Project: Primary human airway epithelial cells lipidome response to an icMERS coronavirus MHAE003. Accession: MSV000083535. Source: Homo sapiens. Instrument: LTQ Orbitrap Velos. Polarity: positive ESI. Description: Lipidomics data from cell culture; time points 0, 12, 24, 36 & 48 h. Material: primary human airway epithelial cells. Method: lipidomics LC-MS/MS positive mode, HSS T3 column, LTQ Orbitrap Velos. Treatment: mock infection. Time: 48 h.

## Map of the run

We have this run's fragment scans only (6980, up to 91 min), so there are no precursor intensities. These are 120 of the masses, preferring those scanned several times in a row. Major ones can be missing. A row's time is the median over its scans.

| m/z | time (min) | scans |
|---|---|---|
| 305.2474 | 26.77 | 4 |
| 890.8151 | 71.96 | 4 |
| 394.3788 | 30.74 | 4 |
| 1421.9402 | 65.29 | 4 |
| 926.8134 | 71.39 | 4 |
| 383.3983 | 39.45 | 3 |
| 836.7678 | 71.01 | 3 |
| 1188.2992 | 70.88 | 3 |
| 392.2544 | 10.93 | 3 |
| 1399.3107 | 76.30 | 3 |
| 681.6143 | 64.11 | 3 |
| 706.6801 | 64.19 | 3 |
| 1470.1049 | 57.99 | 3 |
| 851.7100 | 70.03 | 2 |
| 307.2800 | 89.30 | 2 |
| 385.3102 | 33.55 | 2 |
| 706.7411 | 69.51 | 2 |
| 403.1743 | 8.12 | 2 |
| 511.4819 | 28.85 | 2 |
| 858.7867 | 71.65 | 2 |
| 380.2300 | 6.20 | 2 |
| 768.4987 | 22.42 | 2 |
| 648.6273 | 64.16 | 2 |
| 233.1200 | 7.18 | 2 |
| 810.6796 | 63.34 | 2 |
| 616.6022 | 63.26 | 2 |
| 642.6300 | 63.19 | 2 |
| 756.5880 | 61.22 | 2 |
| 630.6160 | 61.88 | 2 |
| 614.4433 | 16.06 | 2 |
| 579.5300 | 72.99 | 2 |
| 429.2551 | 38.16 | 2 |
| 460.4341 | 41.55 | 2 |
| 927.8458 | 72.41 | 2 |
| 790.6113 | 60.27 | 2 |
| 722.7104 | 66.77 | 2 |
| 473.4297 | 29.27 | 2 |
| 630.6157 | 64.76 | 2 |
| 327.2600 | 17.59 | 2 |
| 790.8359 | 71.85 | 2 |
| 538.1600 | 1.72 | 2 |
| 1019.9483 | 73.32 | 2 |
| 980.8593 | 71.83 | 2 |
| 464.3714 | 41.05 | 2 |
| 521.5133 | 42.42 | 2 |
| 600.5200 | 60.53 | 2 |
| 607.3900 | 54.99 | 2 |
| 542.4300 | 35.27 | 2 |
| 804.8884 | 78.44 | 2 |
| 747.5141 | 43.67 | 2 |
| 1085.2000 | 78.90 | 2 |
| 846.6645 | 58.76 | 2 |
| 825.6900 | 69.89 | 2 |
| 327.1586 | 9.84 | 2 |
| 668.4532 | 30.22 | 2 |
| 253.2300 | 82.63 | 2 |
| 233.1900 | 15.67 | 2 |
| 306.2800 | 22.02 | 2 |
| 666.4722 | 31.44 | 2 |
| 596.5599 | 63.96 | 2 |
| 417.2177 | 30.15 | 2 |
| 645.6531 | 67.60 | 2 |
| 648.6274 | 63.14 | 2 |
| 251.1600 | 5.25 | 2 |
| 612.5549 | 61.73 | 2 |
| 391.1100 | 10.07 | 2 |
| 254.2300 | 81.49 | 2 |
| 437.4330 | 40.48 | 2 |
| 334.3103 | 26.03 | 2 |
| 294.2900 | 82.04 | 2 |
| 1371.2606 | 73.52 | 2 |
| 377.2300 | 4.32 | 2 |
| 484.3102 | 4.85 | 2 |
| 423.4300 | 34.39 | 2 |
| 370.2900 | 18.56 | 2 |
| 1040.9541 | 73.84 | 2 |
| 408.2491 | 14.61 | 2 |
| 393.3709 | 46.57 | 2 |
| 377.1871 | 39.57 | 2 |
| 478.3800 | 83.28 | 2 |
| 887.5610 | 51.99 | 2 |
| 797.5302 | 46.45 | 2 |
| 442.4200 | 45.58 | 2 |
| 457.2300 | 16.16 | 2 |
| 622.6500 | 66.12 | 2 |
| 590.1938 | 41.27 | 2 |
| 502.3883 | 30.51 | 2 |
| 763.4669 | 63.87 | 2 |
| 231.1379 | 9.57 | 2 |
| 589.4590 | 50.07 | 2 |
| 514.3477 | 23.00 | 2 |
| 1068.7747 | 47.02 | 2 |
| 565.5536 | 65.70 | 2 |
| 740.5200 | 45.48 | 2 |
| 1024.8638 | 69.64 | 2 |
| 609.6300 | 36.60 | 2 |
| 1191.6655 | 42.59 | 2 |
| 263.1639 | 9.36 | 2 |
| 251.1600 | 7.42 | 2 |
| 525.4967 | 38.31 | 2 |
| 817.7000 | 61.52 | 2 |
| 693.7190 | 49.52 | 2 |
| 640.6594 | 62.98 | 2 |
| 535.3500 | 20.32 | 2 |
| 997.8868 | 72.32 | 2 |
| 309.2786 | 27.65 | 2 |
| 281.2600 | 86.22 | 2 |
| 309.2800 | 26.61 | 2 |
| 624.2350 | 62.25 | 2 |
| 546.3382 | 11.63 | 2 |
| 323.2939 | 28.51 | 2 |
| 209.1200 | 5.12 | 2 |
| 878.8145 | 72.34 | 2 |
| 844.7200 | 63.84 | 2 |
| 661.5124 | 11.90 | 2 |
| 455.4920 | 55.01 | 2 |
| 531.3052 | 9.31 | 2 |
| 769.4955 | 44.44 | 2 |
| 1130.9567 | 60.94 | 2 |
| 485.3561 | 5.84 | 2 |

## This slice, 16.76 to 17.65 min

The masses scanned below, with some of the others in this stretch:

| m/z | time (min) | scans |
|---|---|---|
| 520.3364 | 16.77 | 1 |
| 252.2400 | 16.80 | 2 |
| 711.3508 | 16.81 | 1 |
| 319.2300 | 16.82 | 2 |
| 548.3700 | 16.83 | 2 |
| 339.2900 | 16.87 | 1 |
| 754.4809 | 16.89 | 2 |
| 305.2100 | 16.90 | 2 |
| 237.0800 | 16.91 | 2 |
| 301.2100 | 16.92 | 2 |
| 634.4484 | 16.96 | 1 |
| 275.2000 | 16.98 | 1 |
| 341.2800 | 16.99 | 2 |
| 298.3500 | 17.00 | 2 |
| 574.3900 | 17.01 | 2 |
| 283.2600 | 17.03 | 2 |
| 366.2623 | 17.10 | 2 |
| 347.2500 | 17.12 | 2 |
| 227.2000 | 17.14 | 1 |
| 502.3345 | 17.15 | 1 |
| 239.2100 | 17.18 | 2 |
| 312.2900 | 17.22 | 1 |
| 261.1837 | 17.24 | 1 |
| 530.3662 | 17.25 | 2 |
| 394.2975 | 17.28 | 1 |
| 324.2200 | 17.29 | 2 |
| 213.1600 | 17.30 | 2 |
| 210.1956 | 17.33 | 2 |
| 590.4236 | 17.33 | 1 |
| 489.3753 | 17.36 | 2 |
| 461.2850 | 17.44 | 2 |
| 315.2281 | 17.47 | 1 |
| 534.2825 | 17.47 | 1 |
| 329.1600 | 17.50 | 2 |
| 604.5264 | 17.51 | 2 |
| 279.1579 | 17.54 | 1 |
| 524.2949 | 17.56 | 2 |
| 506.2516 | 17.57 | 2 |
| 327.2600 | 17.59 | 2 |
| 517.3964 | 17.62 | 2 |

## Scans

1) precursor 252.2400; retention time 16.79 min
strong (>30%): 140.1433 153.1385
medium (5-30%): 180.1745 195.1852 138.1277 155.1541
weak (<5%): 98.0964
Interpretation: C15H30N3+; most likely C15H29N3 as [M+H]+. No structure assigned.
Assigned peaks:
98.0964 C6H12N+ loss of C9H18N2
138.1277 C9H16N+ loss of C6H14N2
140.1433 C9H18N+ loss of C6H12N2
153.1385 C9H17N2+ loss of C6H13N
155.1541 C9H19N2+ loss of C6H11N
180.1745 C12H22N+ loss of C3H8N2
195.1852 C12H23N2+ loss of C3H7N

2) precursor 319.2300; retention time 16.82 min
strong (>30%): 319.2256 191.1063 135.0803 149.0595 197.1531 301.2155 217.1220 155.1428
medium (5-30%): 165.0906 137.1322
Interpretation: Formula: undetermined. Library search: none.

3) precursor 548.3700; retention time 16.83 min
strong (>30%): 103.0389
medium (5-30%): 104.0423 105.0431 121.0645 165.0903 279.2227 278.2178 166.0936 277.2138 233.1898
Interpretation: Best ion formula, uncertain: C28H55NO7P+. A better scan would help confirm this.
Assigned peaks:
103.0389 C4H7O3+
121.0645 C8H9O+
165.0903 C10H13O2+
233.1898 C16H25O+

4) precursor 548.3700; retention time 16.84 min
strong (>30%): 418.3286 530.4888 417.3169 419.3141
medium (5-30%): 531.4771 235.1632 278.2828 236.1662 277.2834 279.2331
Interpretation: Best ion formula, uncertain: C28H55NO7P+. A better scan would help confirm this.

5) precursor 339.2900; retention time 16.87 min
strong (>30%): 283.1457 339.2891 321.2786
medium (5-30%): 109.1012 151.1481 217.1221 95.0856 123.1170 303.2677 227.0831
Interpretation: The ion is C21H39O3+.

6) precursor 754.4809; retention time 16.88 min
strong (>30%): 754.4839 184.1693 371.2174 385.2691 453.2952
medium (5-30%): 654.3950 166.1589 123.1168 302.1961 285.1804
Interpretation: Best ion formula, uncertain: C39H68N3O11+.
Assigned peaks:
123.1168 C9H15+
166.1589 C11H20N+
184.1693 C11H22NO+
285.1804 C14H25N2O4+
302.1961 C15H28NO5+
371.2174 C18H31N2O6+
385.2691 C20H37N2O5+
453.2952 C24H41N2O6+
754.4839 precursor

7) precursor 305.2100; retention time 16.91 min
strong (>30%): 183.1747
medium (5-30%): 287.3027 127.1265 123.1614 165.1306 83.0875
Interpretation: C19H29O3+; most likely C19H28O3 as [M+H]+. No structure assigned. A better scan would help confirm this.
Assigned peaks:
183.1747 C12H23O+ loss of C7H6O2

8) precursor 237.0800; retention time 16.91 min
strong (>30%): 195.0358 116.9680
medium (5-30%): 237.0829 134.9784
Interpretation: Reads as inorganic or metal-containing ion.

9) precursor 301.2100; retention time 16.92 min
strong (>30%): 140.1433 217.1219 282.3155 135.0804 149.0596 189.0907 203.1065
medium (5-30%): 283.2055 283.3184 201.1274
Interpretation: By mass alone: 140.1433 C9H18N+. Formula: undetermined. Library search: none.

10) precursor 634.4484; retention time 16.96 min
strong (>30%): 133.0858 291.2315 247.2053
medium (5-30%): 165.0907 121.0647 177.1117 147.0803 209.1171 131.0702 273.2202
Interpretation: [M+NH4]+ of C33H60O10; best candidate, uncertain: Nonoxynol-9, CCCCCCCCCc1ccc(OCCOCCOCCOCCOCCOCCOCCOCCOCCO)cc1. Likely class: Phenol ethers.
Possible structures for C33H60O10 [M+NH4]+ (probability):
0.66 Nonoxynol-9, CCCCCCCCCc1ccc(OCCOCCOCCOCCOCCOCCOCCOCCOCCO)cc1
0.06 CCC(C)CC(C)(CC)c1ccc(OCCOCCOCCOCCOCCOCCOCCOCCOCCO)cc1
0.05 CCC(C)CCC(CC)c1ccc(OCCOCCOCCOCCOCCOCCOCCOCCOCCO)cc1
0.04 CCCCCCC(C)(C)c1ccc(OCCOCCOCCOCCOCCOCCOCCOCCOCCO)cc1
0.19 something else
Assigned peaks:
121.0647 C8H9O+
131.0702 C6H11O3+
133.0858 C6H13O3+
147.0803 C10H11O+
165.0907 C10H13O2+
177.1117 C8H17O4+
209.1171 C12H17O3+
247.2053 C17H27O+
273.2202 C19H29O+
291.2315 C19H31O2+

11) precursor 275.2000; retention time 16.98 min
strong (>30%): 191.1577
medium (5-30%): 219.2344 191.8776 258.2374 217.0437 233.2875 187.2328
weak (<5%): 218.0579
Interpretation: Best ion formula, uncertain: C18H27O2+. A better scan would help confirm this. Some main peaks are unassigned, so the spectrum may be mixed.

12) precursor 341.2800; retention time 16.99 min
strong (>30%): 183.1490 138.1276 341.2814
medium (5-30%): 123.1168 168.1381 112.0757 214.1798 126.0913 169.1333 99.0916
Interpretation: Best ion formula, uncertain: C19H37N2O3+.
Assigned peaks:
99.0916 C5H11N2+
112.0757 C6H10NO+
123.1168 C9H15+
126.0913 C7H12NO+
138.1276 C9H16N+
168.1381 C10H18NO+ loss of C9H19NO2
169.1333 C9H17N2O+ loss of C10H20O2
183.1490 C10H19N2O+ loss of C9H18O2
214.1798 C12H24NO2+ loss of C7H13NO
341.2814 precursor

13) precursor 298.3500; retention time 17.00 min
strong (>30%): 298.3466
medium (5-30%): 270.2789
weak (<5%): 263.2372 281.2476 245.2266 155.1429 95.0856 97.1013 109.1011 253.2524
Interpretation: By mass alone: 97.1013 C7H13+, 95.0856 C7H11+. Formula: undetermined. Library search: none.

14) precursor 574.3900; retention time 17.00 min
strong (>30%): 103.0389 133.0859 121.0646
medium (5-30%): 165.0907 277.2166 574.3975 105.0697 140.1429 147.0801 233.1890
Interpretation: Best ion formula, uncertain: C30H56NO9+.
Assigned peaks:
103.0389 C4H7O3+
105.0697 C8H9+
121.0646 C8H9O+
133.0859 C6H13O3+
147.0801 C10H11O+
165.0907 C10H13O2+
233.1890 C16H25O+
277.2166 C18H29O2+
574.3975 precursor

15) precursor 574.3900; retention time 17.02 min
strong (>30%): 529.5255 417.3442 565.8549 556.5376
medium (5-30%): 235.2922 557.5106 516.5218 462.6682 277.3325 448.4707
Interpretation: Best ion formula, uncertain: C30H56NO9+. A better scan would help confirm this. Some main peaks are unassigned, so the spectrum may be mixed.

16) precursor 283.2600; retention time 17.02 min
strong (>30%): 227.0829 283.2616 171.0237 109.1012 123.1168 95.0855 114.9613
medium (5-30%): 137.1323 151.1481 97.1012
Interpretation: Best ion formula, uncertain: C18H35O2+.
Assigned peaks:
95.0855 C7H11+ loss of C11H24O2
97.1012 C7H13+ loss of C11H22O2
109.1012 C8H13+ loss of C10H22O2
123.1168 C9H15+ loss of C9H20O2
137.1323 C10H17+ loss of C8H18O2
151.1481 C11H19+ loss of C7H16O2
283.2616 precursor

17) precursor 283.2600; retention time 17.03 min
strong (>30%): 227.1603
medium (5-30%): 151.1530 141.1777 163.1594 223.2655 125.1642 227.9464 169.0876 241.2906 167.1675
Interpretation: Best ion formula, uncertain: C18H35O2+. A better scan would help confirm this. Some main peaks are unassigned, so the spectrum may be mixed.

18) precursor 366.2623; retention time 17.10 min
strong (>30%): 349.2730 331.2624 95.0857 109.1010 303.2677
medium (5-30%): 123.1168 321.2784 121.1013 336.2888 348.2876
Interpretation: Best ion formula, uncertain: C21H36NO4+. A better scan would help confirm this.

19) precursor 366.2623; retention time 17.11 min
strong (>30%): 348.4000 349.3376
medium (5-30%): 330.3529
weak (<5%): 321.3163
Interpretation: Best ion formula, uncertain: C21H36NO4+. A better scan would help confirm this. Some main peaks are unassigned, so the spectrum may be mixed.

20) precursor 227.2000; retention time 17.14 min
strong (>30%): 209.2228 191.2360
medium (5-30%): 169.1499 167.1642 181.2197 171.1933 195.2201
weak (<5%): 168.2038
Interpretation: Best ion formula, uncertain: C14H27O2+. A better scan would help confirm this. Some main peaks are unassigned, so the spectrum may be mixed.

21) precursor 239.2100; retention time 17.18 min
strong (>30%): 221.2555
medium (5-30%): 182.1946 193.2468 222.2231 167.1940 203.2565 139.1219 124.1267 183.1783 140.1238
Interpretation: The ion is C14H27N2O+. A better scan would help confirm this. Some main peaks are unassigned, so the spectrum may be mixed.

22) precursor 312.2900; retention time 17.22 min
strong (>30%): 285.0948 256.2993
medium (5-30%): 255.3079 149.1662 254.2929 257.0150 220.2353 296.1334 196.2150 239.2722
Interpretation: Best ion formula, uncertain: C19H38NO2+. Some main peaks are unassigned, so the spectrum may be mixed.

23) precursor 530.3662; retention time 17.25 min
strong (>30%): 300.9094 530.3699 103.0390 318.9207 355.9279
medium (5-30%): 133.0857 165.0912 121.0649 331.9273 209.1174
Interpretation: Best ion formula, uncertain: C28H52NO8+. Some main peaks are unassigned, so the spectrum may be mixed.

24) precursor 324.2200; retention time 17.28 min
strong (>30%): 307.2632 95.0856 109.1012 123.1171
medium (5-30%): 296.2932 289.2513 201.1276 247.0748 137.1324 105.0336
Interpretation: By mass alone: 137.1324 C10H17+, 123.1171 C9H15+, 109.1012 C8H13+, 95.0856 C7H11+. Formula: undetermined. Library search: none.

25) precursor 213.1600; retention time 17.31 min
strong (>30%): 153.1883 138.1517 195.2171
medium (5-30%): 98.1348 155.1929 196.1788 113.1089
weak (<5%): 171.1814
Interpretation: The ion is C11H21N2O2+. A better scan would help confirm this. Some main peaks are unassigned, so the spectrum may be mixed.

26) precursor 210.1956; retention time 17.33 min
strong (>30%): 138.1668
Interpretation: The ion is C12H24N3+. A better scan would help confirm this. Some main peaks are unassigned, so the spectrum may be mixed.

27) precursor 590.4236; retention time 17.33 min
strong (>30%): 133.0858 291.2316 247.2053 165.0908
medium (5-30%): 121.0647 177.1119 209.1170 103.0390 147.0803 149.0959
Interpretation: Tentatively CCCCCCCCCc1ccc(OCCOCCOCCOCCOCCOCCOCCOCCO)cc1 or a related isomer (C31H56O9, [M+NH4]+).
Possible structures for C31H56O9 [M+NH4]+ (probability):
0.26 CCCCCCCCCc1ccc(OCCOCCOCCOCCOCCOCCOCCOCCO)cc1
0.11 CCCCCCC(C)(C)c1ccc(OCCOCCOCCOCCOCCOCCOCCOCCO)cc1
0.63 something else
Assigned peaks:
103.0390 C4H7O3+
121.0647 C8H9O+
147.0803 C10H11O+
149.0959 C10H13O+
165.0908 C10H13O2+
209.1170 C12H17O3+
247.2053 C17H27O+
291.2316 C19H31O2+

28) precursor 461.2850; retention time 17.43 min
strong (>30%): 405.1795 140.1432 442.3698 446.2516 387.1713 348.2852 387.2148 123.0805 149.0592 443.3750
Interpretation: By mass alone: 140.1432 C9H18N+. Formula: undetermined. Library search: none.

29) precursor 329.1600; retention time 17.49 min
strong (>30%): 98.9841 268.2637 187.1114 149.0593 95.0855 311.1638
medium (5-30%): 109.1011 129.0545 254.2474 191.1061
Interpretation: By mass alone: 109.1011 C8H13+, 95.0855 C7H11+. Formula: undetermined. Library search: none.

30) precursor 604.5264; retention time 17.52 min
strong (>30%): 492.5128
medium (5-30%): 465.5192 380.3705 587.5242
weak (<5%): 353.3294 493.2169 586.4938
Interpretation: Formula candidates: C38H70NO4+, score 0.37. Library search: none.

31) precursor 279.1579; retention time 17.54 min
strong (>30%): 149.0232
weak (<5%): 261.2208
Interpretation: Tentatively Dibutyl phthalate, CCCCOC(=O)c1ccccc1C(=O)OCCCC or a related isomer (C16H22O4, [M+H]+). Likely class: Benzene and substituted derivatives.
Assigned peaks:
149.0232 C8H5O3+ loss of C8H18O

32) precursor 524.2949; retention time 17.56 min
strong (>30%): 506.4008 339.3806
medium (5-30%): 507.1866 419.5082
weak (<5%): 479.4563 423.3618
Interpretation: The ion is C24H47NO9P+. A better scan would help confirm this. Some main peaks are unassigned, so the spectrum may be mixed.

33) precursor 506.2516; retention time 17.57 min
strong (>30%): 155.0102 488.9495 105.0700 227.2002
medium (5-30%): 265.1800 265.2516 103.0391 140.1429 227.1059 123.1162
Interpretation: By mass alone: 140.1429 C9H18N+, 105.0700 C8H9+, 103.0391 C4H7O3+. Formula: undetermined. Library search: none.

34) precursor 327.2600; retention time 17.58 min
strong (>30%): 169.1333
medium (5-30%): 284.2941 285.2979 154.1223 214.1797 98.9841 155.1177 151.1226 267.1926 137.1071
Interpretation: By mass alone: 137.1071 C8H13N2+. Formula: undetermined. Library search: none.

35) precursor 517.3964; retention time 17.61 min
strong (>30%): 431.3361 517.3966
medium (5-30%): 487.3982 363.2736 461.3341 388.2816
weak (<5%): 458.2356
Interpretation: Formula candidates: C26H53N4O6+, score 0.11. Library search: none.

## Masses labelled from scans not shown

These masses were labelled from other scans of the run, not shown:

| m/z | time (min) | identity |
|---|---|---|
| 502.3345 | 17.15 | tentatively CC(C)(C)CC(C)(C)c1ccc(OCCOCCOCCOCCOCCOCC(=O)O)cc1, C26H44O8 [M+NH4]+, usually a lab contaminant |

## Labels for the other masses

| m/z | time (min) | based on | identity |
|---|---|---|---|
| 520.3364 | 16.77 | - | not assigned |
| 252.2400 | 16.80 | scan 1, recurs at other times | probably C15H29N3 [M+H]+ (perhaps background, or a peak's tail) |
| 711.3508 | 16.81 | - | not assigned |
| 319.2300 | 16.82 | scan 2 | not assigned |
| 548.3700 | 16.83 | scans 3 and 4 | tentatively C28H55NO7P+ |
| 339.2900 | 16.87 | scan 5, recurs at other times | probably C21H39O3+ (perhaps background, or a peak's tail) |
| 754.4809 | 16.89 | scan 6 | tentatively C39H68N3O11+ |
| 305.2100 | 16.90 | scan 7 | probably C19H28O3 [M+H]+ |
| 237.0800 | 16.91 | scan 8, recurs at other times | probably an inorganic or metal-containing ion (perhaps background, or a peak's tail) |
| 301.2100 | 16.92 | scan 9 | not assigned |
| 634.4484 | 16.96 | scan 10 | tentatively Nonoxynol-9, C33H60O10 [M+NH4]+, usually a lab contaminant |
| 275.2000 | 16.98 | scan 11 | tentatively C18H27O2+ (the spectrum may be mixed) |
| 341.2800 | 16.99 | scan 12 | tentatively C19H37N2O3+ |
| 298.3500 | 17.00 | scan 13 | not assigned |
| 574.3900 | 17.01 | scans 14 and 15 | tentatively C30H56NO9+ |
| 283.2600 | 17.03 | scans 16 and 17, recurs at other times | tentatively C18H35O2+ (perhaps background, or a peak's tail) |
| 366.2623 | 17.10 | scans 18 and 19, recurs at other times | tentatively C21H36NO4+ (perhaps background, or a peak's tail) |
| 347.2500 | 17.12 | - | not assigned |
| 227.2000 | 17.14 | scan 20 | tentatively C14H27O2+ (the spectrum may be mixed) |
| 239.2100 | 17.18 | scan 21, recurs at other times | probably C14H27N2O+ (the spectrum may be mixed) (perhaps background, or a peak's tail) |
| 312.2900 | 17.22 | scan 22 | tentatively C19H38NO2+ (the spectrum may be mixed) |
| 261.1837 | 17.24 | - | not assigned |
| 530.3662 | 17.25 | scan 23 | tentatively C28H52NO8+ (the spectrum may be mixed) |
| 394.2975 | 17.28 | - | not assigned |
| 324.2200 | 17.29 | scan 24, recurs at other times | not assigned (perhaps background, or a peak's tail) |
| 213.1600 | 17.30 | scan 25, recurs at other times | probably C11H21N2O2+ (the spectrum may be mixed) (perhaps background, or a peak's tail) |
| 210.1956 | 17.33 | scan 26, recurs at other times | probably C12H24N3+ (the spectrum may be mixed) (perhaps background, or a peak's tail) |
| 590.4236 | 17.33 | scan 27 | tentatively CCCCCCCCCc1ccc(OCCOCCOCCOCCOCCOCCOCCOCCO)cc1 or an isomer, C31H56O9 [M+NH4]+, usually a lab contaminant |
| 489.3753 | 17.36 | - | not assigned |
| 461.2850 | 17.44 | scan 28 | not assigned |
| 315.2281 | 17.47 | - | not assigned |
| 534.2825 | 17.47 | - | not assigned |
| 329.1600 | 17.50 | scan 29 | not assigned |
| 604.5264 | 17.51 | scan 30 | not assigned |
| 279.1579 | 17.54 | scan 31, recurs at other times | tentatively Dibutyl phthalate or an isomer, C16H22O4 [M+H]+, usually a lab contaminant (perhaps background, or a peak's tail) |
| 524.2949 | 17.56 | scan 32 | probably C24H47NO9P+ (the spectrum may be mixed) |
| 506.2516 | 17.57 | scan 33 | not assigned |
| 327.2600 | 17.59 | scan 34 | not assigned |
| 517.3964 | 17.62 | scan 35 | not assigned |